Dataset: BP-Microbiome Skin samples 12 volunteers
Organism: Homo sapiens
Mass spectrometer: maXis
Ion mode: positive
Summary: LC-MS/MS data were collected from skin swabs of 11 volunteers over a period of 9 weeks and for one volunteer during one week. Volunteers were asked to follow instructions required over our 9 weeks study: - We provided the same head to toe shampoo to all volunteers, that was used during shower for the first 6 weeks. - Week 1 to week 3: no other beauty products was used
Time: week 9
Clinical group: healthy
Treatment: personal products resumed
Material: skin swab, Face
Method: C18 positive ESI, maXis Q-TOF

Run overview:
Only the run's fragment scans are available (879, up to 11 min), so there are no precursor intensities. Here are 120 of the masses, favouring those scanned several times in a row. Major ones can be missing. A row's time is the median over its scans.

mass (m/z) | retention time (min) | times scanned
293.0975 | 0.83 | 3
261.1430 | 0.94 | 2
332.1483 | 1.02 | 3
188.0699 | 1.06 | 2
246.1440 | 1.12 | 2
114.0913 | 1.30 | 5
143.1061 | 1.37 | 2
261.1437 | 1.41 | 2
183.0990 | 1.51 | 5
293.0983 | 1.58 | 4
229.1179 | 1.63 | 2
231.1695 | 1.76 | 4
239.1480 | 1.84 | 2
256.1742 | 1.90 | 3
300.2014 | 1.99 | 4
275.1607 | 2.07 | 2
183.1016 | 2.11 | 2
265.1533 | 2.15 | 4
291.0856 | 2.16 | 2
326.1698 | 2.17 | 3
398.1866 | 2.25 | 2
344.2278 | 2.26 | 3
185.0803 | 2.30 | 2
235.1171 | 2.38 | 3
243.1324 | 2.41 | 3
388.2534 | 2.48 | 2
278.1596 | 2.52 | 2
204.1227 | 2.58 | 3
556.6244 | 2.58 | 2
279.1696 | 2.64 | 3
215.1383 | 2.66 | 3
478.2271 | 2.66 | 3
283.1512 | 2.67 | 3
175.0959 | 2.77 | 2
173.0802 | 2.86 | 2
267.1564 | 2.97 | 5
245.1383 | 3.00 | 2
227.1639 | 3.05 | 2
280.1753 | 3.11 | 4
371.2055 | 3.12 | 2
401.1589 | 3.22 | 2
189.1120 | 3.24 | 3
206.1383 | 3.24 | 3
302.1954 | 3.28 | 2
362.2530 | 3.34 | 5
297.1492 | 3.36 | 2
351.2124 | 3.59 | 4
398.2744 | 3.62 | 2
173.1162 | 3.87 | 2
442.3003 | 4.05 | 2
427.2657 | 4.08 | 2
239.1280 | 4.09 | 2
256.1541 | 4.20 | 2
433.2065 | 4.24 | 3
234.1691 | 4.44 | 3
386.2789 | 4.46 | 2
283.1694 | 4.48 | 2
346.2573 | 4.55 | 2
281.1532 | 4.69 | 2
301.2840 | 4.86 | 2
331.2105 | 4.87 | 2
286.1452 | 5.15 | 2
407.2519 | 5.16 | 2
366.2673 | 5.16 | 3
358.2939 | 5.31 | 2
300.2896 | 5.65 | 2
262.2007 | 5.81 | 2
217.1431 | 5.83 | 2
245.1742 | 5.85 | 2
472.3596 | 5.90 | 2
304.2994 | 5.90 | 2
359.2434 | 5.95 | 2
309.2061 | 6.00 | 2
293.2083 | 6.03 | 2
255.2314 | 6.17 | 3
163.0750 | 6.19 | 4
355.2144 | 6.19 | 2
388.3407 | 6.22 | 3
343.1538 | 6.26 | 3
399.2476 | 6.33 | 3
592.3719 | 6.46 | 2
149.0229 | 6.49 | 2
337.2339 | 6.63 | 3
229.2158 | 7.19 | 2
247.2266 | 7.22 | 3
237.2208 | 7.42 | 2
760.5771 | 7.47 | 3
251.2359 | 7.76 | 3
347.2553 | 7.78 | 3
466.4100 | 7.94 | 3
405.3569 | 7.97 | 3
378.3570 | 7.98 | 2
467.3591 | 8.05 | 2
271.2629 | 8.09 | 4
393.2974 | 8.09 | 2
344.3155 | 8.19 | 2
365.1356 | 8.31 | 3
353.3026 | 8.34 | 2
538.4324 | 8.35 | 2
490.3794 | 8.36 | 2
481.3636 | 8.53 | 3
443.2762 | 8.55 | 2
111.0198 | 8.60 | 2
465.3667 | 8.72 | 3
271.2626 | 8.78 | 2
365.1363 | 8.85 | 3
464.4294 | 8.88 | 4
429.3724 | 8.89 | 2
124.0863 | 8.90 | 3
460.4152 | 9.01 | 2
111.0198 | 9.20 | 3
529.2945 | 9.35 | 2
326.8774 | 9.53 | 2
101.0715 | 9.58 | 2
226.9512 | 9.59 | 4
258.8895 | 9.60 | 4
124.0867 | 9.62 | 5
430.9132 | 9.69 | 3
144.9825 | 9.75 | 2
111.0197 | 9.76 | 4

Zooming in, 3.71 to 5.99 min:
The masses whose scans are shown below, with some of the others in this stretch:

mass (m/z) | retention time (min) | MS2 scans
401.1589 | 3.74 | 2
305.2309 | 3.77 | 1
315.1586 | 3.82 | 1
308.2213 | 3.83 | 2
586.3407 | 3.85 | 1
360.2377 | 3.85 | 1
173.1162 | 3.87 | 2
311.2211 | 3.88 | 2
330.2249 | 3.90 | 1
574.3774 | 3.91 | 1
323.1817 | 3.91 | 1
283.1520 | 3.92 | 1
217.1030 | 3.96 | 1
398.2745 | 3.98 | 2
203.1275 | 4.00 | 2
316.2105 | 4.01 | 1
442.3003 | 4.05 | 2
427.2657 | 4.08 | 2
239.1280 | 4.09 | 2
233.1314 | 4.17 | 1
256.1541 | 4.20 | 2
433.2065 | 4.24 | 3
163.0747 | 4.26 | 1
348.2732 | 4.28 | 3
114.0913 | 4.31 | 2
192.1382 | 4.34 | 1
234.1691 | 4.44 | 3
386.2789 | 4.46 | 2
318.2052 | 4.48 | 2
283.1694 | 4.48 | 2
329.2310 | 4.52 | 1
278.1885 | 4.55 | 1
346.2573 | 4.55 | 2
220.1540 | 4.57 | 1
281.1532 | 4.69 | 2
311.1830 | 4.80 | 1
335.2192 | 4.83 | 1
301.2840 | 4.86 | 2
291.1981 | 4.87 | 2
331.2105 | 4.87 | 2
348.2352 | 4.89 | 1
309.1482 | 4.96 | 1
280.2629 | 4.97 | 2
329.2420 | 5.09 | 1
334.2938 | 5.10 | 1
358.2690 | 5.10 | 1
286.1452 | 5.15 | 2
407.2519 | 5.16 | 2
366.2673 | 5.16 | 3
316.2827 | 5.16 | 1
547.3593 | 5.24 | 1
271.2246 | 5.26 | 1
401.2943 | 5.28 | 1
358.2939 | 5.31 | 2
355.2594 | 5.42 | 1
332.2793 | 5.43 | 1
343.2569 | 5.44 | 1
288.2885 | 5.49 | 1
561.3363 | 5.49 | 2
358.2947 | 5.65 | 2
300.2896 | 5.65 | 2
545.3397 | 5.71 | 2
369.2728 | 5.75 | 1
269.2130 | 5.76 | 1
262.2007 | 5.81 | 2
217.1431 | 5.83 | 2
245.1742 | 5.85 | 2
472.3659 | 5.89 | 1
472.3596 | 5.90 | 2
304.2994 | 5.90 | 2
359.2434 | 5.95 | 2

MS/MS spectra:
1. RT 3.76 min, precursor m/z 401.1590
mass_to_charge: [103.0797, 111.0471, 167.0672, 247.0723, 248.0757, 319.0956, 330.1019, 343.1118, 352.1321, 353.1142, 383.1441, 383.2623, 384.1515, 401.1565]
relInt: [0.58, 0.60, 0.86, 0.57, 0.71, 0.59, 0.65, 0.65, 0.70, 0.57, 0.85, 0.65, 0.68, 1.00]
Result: Best ion formula, uncertain: C22H25O7+. A better scan would help confirm this. Much of the strong signal is not assigned to this ion.

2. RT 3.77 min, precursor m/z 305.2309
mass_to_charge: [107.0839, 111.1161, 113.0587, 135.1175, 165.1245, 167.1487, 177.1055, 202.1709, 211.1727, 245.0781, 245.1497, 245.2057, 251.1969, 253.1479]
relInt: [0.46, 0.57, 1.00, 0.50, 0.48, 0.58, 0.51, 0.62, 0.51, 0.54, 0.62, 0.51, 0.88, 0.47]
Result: Neutral losses: 3 H2O to 251.1969. Low-mass fragments fit 135.1175 C10H15+, 111.1161 C8H15+.

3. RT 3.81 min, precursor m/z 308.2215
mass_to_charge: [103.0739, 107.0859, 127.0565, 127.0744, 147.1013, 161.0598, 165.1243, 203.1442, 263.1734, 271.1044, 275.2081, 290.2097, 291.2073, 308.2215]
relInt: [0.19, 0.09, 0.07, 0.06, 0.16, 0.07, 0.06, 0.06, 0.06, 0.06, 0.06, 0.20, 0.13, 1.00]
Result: Best ion formula, uncertain: C18H30NO3+.

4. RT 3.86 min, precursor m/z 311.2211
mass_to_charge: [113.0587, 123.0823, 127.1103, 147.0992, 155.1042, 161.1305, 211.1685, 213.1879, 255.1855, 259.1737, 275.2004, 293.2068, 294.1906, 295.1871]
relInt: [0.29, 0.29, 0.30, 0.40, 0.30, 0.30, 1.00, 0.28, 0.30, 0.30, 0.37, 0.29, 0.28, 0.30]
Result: Best ion formula, uncertain: C18H31O4+. A better scan would help confirm this. Much of the strong signal is not assigned to this ion.

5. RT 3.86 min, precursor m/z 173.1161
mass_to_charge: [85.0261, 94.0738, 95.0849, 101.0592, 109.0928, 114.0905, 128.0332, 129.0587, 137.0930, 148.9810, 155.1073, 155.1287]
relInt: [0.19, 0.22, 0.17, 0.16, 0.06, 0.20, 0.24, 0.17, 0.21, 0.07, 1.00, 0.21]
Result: Best ion formula, uncertain: C9H17O3+. A better scan would help confirm this.

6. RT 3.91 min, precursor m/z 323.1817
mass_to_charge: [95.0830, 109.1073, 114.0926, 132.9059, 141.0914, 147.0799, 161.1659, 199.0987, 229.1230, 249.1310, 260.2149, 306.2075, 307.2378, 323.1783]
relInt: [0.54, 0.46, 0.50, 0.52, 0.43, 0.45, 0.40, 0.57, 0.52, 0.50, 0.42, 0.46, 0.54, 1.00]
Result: Low-mass fragments fit 161.1659 C8H21N2O+, 114.0926 C6H12NO+.

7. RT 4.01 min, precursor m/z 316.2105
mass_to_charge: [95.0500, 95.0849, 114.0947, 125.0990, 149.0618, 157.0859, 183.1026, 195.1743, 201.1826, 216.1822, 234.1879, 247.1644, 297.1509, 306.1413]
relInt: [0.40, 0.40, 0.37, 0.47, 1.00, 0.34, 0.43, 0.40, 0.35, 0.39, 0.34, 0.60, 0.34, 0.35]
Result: Low-mass fragments fit 95.0500 C6H7O+.

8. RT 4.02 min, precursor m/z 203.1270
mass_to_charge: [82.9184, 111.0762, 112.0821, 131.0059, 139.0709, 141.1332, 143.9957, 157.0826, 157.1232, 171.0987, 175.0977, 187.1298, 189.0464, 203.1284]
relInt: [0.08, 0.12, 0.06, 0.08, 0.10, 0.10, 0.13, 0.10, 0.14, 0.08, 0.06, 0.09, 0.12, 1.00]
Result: Composition C10H19O4+; not identified further. A better scan would help confirm this.

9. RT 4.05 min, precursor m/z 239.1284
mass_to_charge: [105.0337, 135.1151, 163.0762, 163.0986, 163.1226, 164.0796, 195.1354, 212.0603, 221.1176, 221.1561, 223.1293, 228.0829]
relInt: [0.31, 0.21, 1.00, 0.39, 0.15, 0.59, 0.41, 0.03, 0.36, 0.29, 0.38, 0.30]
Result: Best ion formula, uncertain: C13H19O4+.

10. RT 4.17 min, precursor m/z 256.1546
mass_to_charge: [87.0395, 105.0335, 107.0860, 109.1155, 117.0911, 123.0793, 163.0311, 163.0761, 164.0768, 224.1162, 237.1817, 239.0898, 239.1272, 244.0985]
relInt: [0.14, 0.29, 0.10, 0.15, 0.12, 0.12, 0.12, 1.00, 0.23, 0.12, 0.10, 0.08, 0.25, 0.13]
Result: Best ion formula, uncertain: C13H22NO4+. (p = 0.79).
Peak assignments: 105.0335: C7H5O+; 107.0860: C8H11+; 117.0911: C6H13O2+; 123.0793: C8H11O+; 163.0761: C10H11O2+; 239.1272: C13H19O4+

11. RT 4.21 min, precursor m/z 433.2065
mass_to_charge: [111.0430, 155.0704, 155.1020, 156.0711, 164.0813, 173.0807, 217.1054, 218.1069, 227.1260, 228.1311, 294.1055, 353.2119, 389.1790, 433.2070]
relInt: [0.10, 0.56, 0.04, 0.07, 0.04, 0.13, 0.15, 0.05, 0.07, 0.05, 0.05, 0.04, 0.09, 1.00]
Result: [M+H]+ of C20H32O10; best candidate, uncertain: 1,4,7,14,17,20-hexaoxacyclohexacosane-8,13,21,26-tetrone, O=C1CCCCC(=O)OCCOCCOC(=O)CCCCC(=O)OCCOCCO1. A better scan would help confirm this. (p = 0.61).
Peak assignments: 111.0430: C6H7O2+; 155.0704: C8H11O3+; 173.0807: C8H13O4+; 217.1054: C10H17O5+; 227.1260: C12H19O4+; 389.1790: C18H29O9+; 433.2070: C20H33O10+ (precursor)
Possible structures for C20H32O10 [M+H]+ (probability): 0.61 1,4,7,14,17,20-hexaoxacyclohexacosane-8,13,21,26-tetrone, O=C1CCCCC(=O)OCCOCCOC(=O)CCCCC(=O)OCCOCCO1; 0.39 something else

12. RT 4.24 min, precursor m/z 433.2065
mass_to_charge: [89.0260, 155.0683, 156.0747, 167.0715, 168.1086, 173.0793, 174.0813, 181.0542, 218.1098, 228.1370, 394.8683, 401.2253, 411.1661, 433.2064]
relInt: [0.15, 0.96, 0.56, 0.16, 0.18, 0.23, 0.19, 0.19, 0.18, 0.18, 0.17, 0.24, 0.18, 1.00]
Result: Composition C20H33O10+; not identified further. A better scan would help confirm this. Much of the strong signal is not assigned to this ion.

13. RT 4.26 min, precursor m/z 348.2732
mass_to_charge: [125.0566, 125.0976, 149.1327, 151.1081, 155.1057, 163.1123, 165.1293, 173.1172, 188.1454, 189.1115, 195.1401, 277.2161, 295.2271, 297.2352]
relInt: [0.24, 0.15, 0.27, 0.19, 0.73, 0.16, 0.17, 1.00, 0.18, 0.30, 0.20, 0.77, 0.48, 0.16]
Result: Best ion formula, uncertain: C18H38NO5+. (p = 0.85).
Peak assignments: 149.1327: C11H17+; 155.1057: C9H15O2+; 163.1123: C11H15O+; 173.1172: C9H17O3+; 189.1115: C9H17O4+; 277.2161: C18H29O2+; 295.2271: C18H31O3+

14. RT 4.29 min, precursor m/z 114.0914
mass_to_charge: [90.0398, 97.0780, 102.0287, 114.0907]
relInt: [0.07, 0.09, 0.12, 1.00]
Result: Best ion formula, uncertain: C6H12NO+.

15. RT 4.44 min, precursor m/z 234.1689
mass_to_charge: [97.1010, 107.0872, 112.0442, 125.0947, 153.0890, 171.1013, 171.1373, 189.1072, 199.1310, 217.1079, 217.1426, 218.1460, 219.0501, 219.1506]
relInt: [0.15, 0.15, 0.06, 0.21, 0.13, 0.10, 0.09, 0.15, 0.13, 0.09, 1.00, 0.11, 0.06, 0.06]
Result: [M+NH4]+ of C11H20O4; best candidate, uncertain: azelaic acid monoethyl ester, CCOC(=O)CCCCCCCC(=O)O. A better scan would help confirm this. (p = 0.62).
Peak assignments: 97.1010: C7H13+; 125.0947: C8H13O+; 171.1013: C9H15O3+; 171.1373: C10H19O2+; 199.1310: C11H19O3+; 217.1426: C11H21O4+
Possible structures for C11H20O4 [M+NH4]+ (probability): 0.62 azelaic acid monoethyl ester, CCOC(=O)CCCCCCCC(=O)O; 0.38 something else

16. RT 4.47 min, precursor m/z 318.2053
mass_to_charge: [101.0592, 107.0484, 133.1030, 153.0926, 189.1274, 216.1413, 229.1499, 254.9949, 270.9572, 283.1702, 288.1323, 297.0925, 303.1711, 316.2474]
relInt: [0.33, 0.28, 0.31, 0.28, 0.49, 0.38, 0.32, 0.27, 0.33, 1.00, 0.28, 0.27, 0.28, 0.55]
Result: Best ion formula, uncertain: C19H28NO3+. Much of the strong signal is not assigned to this ion.

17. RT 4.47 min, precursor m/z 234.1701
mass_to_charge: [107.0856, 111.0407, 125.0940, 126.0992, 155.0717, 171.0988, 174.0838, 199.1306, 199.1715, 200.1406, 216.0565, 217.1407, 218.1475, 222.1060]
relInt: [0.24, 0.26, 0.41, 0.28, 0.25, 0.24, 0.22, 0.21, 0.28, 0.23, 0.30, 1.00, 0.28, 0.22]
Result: Composition C11H24NO4+; not identified further. A better scan would help confirm this. Much of the strong signal is not assigned to this ion.

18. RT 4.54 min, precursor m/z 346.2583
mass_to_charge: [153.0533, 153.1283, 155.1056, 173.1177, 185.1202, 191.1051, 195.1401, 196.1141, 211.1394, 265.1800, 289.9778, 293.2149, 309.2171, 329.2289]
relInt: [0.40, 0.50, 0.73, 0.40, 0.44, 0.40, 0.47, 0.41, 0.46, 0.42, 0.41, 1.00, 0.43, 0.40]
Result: Best ion formula, uncertain: C18H36NO5+. A better scan would help confirm this. Much of the strong signal is not assigned to this ion.

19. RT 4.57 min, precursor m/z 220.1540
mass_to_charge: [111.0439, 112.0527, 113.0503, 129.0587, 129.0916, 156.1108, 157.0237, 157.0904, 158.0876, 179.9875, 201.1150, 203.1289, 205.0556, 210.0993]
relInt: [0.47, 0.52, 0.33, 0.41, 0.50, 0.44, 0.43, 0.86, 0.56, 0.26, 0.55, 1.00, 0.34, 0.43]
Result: Best ion formula, uncertain: C10H22NO4+. Much of the strong signal is not assigned to this ion.

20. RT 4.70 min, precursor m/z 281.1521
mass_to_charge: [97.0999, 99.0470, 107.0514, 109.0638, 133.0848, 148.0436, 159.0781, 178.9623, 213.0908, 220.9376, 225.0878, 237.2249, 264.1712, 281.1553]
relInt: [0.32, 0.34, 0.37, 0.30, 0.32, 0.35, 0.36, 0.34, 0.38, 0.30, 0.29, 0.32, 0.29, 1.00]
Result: Best ion formula, uncertain: C19H21O2+. A better scan would help confirm this. Much of the strong signal is not assigned to this ion.

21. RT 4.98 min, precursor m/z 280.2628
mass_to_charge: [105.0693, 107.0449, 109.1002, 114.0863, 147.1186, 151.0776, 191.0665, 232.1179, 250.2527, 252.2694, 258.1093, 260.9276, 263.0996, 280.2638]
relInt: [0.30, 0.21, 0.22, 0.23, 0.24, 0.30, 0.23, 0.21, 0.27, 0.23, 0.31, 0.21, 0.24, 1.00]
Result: Best ion formula, uncertain: C18H34NO+. A better scan would help confirm this. Much of the strong signal is not assigned to this ion.

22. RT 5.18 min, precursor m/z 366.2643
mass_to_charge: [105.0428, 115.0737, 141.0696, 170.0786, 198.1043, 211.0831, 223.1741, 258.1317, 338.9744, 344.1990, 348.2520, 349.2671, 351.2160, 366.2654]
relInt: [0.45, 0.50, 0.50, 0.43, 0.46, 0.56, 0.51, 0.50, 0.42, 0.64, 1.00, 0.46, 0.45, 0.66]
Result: Best ion formula, uncertain: C21H36NO4+. Much of the strong signal is not assigned to this ion.

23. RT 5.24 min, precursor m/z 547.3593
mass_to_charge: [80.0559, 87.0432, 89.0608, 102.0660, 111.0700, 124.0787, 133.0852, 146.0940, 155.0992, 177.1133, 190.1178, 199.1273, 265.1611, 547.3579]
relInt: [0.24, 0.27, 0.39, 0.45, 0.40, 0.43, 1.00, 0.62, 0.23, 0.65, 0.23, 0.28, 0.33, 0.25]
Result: Best ion formula, uncertain: C30H52NaO7+. The call may need more than this one scan.

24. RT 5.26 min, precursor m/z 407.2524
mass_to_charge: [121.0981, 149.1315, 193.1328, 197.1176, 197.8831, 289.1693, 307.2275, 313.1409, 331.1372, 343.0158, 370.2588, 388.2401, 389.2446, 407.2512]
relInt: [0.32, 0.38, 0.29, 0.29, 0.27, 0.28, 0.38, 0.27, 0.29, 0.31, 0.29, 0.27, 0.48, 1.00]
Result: Formula candidates: C22H35N2O5+, score 0.32.

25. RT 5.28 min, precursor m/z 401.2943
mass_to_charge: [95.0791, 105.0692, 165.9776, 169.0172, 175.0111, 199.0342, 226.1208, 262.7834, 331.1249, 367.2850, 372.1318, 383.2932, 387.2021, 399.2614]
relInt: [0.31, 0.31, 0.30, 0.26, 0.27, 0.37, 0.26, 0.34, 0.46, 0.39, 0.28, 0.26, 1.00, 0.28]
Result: No confident match or formula.

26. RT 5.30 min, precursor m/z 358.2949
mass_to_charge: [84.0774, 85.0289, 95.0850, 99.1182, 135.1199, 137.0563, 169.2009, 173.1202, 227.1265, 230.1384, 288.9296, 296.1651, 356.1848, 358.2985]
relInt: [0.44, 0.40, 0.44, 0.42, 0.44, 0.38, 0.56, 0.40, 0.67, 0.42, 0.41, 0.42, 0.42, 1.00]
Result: Best ion formula, uncertain: C20H40NO4+. A better scan would help confirm this. Much of the strong signal is not assigned to this ion.

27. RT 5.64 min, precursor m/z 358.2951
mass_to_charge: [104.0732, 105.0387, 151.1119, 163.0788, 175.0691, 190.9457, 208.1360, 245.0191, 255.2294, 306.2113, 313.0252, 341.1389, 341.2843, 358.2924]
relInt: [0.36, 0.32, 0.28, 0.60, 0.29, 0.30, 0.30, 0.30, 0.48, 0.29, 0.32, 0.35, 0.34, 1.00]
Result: Composition C20H40NO4+; not identified further. A better scan would help confirm this. Much of the strong signal is not assigned to this ion.

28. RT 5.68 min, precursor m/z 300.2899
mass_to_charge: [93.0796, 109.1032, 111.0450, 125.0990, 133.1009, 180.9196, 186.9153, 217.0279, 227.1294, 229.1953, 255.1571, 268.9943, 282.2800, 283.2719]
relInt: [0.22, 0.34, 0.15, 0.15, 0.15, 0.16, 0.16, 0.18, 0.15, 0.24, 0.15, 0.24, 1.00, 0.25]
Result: Composition C18H38NO2+; not identified further. Much of the strong signal is not assigned to this ion.

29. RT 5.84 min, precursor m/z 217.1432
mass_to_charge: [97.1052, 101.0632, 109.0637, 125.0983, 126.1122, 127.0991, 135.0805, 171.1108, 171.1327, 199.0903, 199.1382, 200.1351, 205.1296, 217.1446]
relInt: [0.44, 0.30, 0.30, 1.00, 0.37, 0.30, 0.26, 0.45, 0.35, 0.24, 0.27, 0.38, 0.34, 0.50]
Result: Best ion formula, uncertain: C11H21O4+. A better scan would help confirm this. Much of the strong signal is not assigned to this ion.

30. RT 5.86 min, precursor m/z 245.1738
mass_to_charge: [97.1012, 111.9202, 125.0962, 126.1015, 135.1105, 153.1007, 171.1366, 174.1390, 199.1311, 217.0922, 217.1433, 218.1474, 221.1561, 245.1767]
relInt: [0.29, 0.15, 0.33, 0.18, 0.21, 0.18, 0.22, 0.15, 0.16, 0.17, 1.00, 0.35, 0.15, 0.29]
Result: Tentatively Diethyl azelate, CCOC(=O)CCCCCCCC(=O)OCC or a related isomer (C13H24O4, [M+H]+). (p = 0.57).
Peak assignments: 97.1012: C7H13+; 125.0962: C8H13O+; 171.1366: C10H19O2+; 199.1311: C11H19O3+; 217.1433: C11H21O4+; 245.1767: C13H25O4+ (precursor)
Possible structures for C13H24O4 [M+H]+ (probability): 0.20 Diethyl azelate, CCOC(=O)CCCCCCCC(=O)OCC; 0.80 something else

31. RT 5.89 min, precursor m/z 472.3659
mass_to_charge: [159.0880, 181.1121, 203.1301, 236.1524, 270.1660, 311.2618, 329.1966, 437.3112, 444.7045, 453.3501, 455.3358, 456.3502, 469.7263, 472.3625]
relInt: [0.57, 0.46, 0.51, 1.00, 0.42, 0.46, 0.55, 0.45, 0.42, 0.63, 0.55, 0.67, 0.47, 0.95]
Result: Neutral losses: NH3 to 455.3358.

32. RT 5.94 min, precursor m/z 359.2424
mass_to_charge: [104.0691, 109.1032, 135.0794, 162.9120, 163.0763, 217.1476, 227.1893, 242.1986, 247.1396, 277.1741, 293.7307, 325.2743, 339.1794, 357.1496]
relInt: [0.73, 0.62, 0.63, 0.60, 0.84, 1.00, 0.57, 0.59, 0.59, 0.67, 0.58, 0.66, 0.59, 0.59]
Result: Low-mass fragments fit 104.0691 C4H10NO2+.

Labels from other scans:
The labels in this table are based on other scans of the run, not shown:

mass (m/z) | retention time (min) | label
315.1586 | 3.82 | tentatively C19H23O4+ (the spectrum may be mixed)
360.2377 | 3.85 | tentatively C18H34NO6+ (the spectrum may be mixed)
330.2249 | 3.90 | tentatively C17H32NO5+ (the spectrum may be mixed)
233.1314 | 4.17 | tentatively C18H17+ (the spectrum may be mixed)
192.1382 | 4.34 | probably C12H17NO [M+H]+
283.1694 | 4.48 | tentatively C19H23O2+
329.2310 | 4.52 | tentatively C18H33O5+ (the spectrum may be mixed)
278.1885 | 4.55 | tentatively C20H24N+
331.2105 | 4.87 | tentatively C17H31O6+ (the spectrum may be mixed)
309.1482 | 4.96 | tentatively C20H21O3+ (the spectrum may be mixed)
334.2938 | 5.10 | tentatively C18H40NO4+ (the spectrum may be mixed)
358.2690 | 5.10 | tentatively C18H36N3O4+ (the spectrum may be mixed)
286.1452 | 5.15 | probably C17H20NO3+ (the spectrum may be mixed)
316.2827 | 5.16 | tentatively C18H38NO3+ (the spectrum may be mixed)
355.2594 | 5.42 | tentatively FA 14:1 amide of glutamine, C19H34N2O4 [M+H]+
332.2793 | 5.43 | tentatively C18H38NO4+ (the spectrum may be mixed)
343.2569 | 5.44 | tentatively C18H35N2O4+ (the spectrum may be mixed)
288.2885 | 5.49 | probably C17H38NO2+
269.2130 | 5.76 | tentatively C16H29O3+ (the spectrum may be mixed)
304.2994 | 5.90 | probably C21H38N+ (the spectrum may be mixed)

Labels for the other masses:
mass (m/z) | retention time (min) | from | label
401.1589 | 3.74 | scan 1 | tentatively C22H25O7+ (the spectrum may be mixed)
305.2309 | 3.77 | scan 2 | unknown
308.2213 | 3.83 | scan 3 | tentatively C18H30NO3+
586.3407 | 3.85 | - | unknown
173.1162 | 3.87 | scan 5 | tentatively C9H17O3+
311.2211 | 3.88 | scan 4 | tentatively C18H31O4+ (the spectrum may be mixed)
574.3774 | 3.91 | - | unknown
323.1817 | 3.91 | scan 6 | unknown
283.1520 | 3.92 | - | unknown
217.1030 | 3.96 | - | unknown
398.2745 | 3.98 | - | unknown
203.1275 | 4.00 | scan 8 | probably C10H19O4+
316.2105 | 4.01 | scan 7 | unknown
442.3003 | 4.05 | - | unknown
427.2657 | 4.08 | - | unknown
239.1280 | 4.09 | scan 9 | tentatively C13H19O4+
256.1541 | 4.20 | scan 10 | tentatively C13H22NO4+
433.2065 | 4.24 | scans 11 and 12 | tentatively 1,4,7,14,17,20-hexaoxacyclohexacosane-8,13,21,26-tetrone, C20H32O10 [M+H]+, usually a lab contaminant
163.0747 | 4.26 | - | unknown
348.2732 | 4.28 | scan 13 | tentatively C18H38NO5+
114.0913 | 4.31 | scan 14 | tentatively C6H12NO+
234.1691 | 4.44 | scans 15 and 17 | tentatively azelaic acid monoethyl ester, C11H20O4 [M+NH4]+
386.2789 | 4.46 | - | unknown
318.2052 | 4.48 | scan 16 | tentatively C19H28NO3+ (the spectrum may be mixed)
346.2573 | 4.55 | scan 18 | tentatively C18H36NO5+ (the spectrum may be mixed)
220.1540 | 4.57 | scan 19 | tentatively C10H22NO4+ (the spectrum may be mixed)
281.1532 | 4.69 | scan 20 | tentatively C19H21O2+ (the spectrum may be mixed)
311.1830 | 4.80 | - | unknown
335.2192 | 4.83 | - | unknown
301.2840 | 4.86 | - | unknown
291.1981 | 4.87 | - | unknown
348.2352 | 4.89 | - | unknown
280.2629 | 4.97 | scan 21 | tentatively C18H34NO+ (the spectrum may be mixed)
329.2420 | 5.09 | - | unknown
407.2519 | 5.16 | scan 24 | unknown
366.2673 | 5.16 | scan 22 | tentatively C21H36NO4+ (the spectrum may be mixed)
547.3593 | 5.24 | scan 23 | tentatively C30H52NaO7+
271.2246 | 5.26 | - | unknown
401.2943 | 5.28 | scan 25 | unknown
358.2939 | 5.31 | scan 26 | tentatively C20H40NO4+ (the spectrum may be mixed)
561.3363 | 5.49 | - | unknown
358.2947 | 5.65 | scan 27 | probably C20H40NO4+ (the spectrum may be mixed)
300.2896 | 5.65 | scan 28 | probably C18H38NO2+ (the spectrum may be mixed)
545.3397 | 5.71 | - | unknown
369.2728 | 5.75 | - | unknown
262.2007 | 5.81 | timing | probably [M+NH4]+ of the molecule that gives 245.1742 (tentatively Diethyl azelate or an isomer), usually a lab contaminant
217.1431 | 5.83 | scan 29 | tentatively C11H21O4+ (the spectrum may be mixed)
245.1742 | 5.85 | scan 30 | tentatively Diethyl azelate or an isomer, C13H24O4 [M+H]+, usually a lab contaminant
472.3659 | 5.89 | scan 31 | unknown
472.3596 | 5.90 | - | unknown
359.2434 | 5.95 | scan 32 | unknown

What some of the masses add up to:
- At 5.85 min, 2 masses probably come from one molecule, tentatively Diethyl azelate or an isomer (C13H24O4), usually a lab contaminant: 245.1742 [M+H]+ and 262.2007 [M+NH4]+.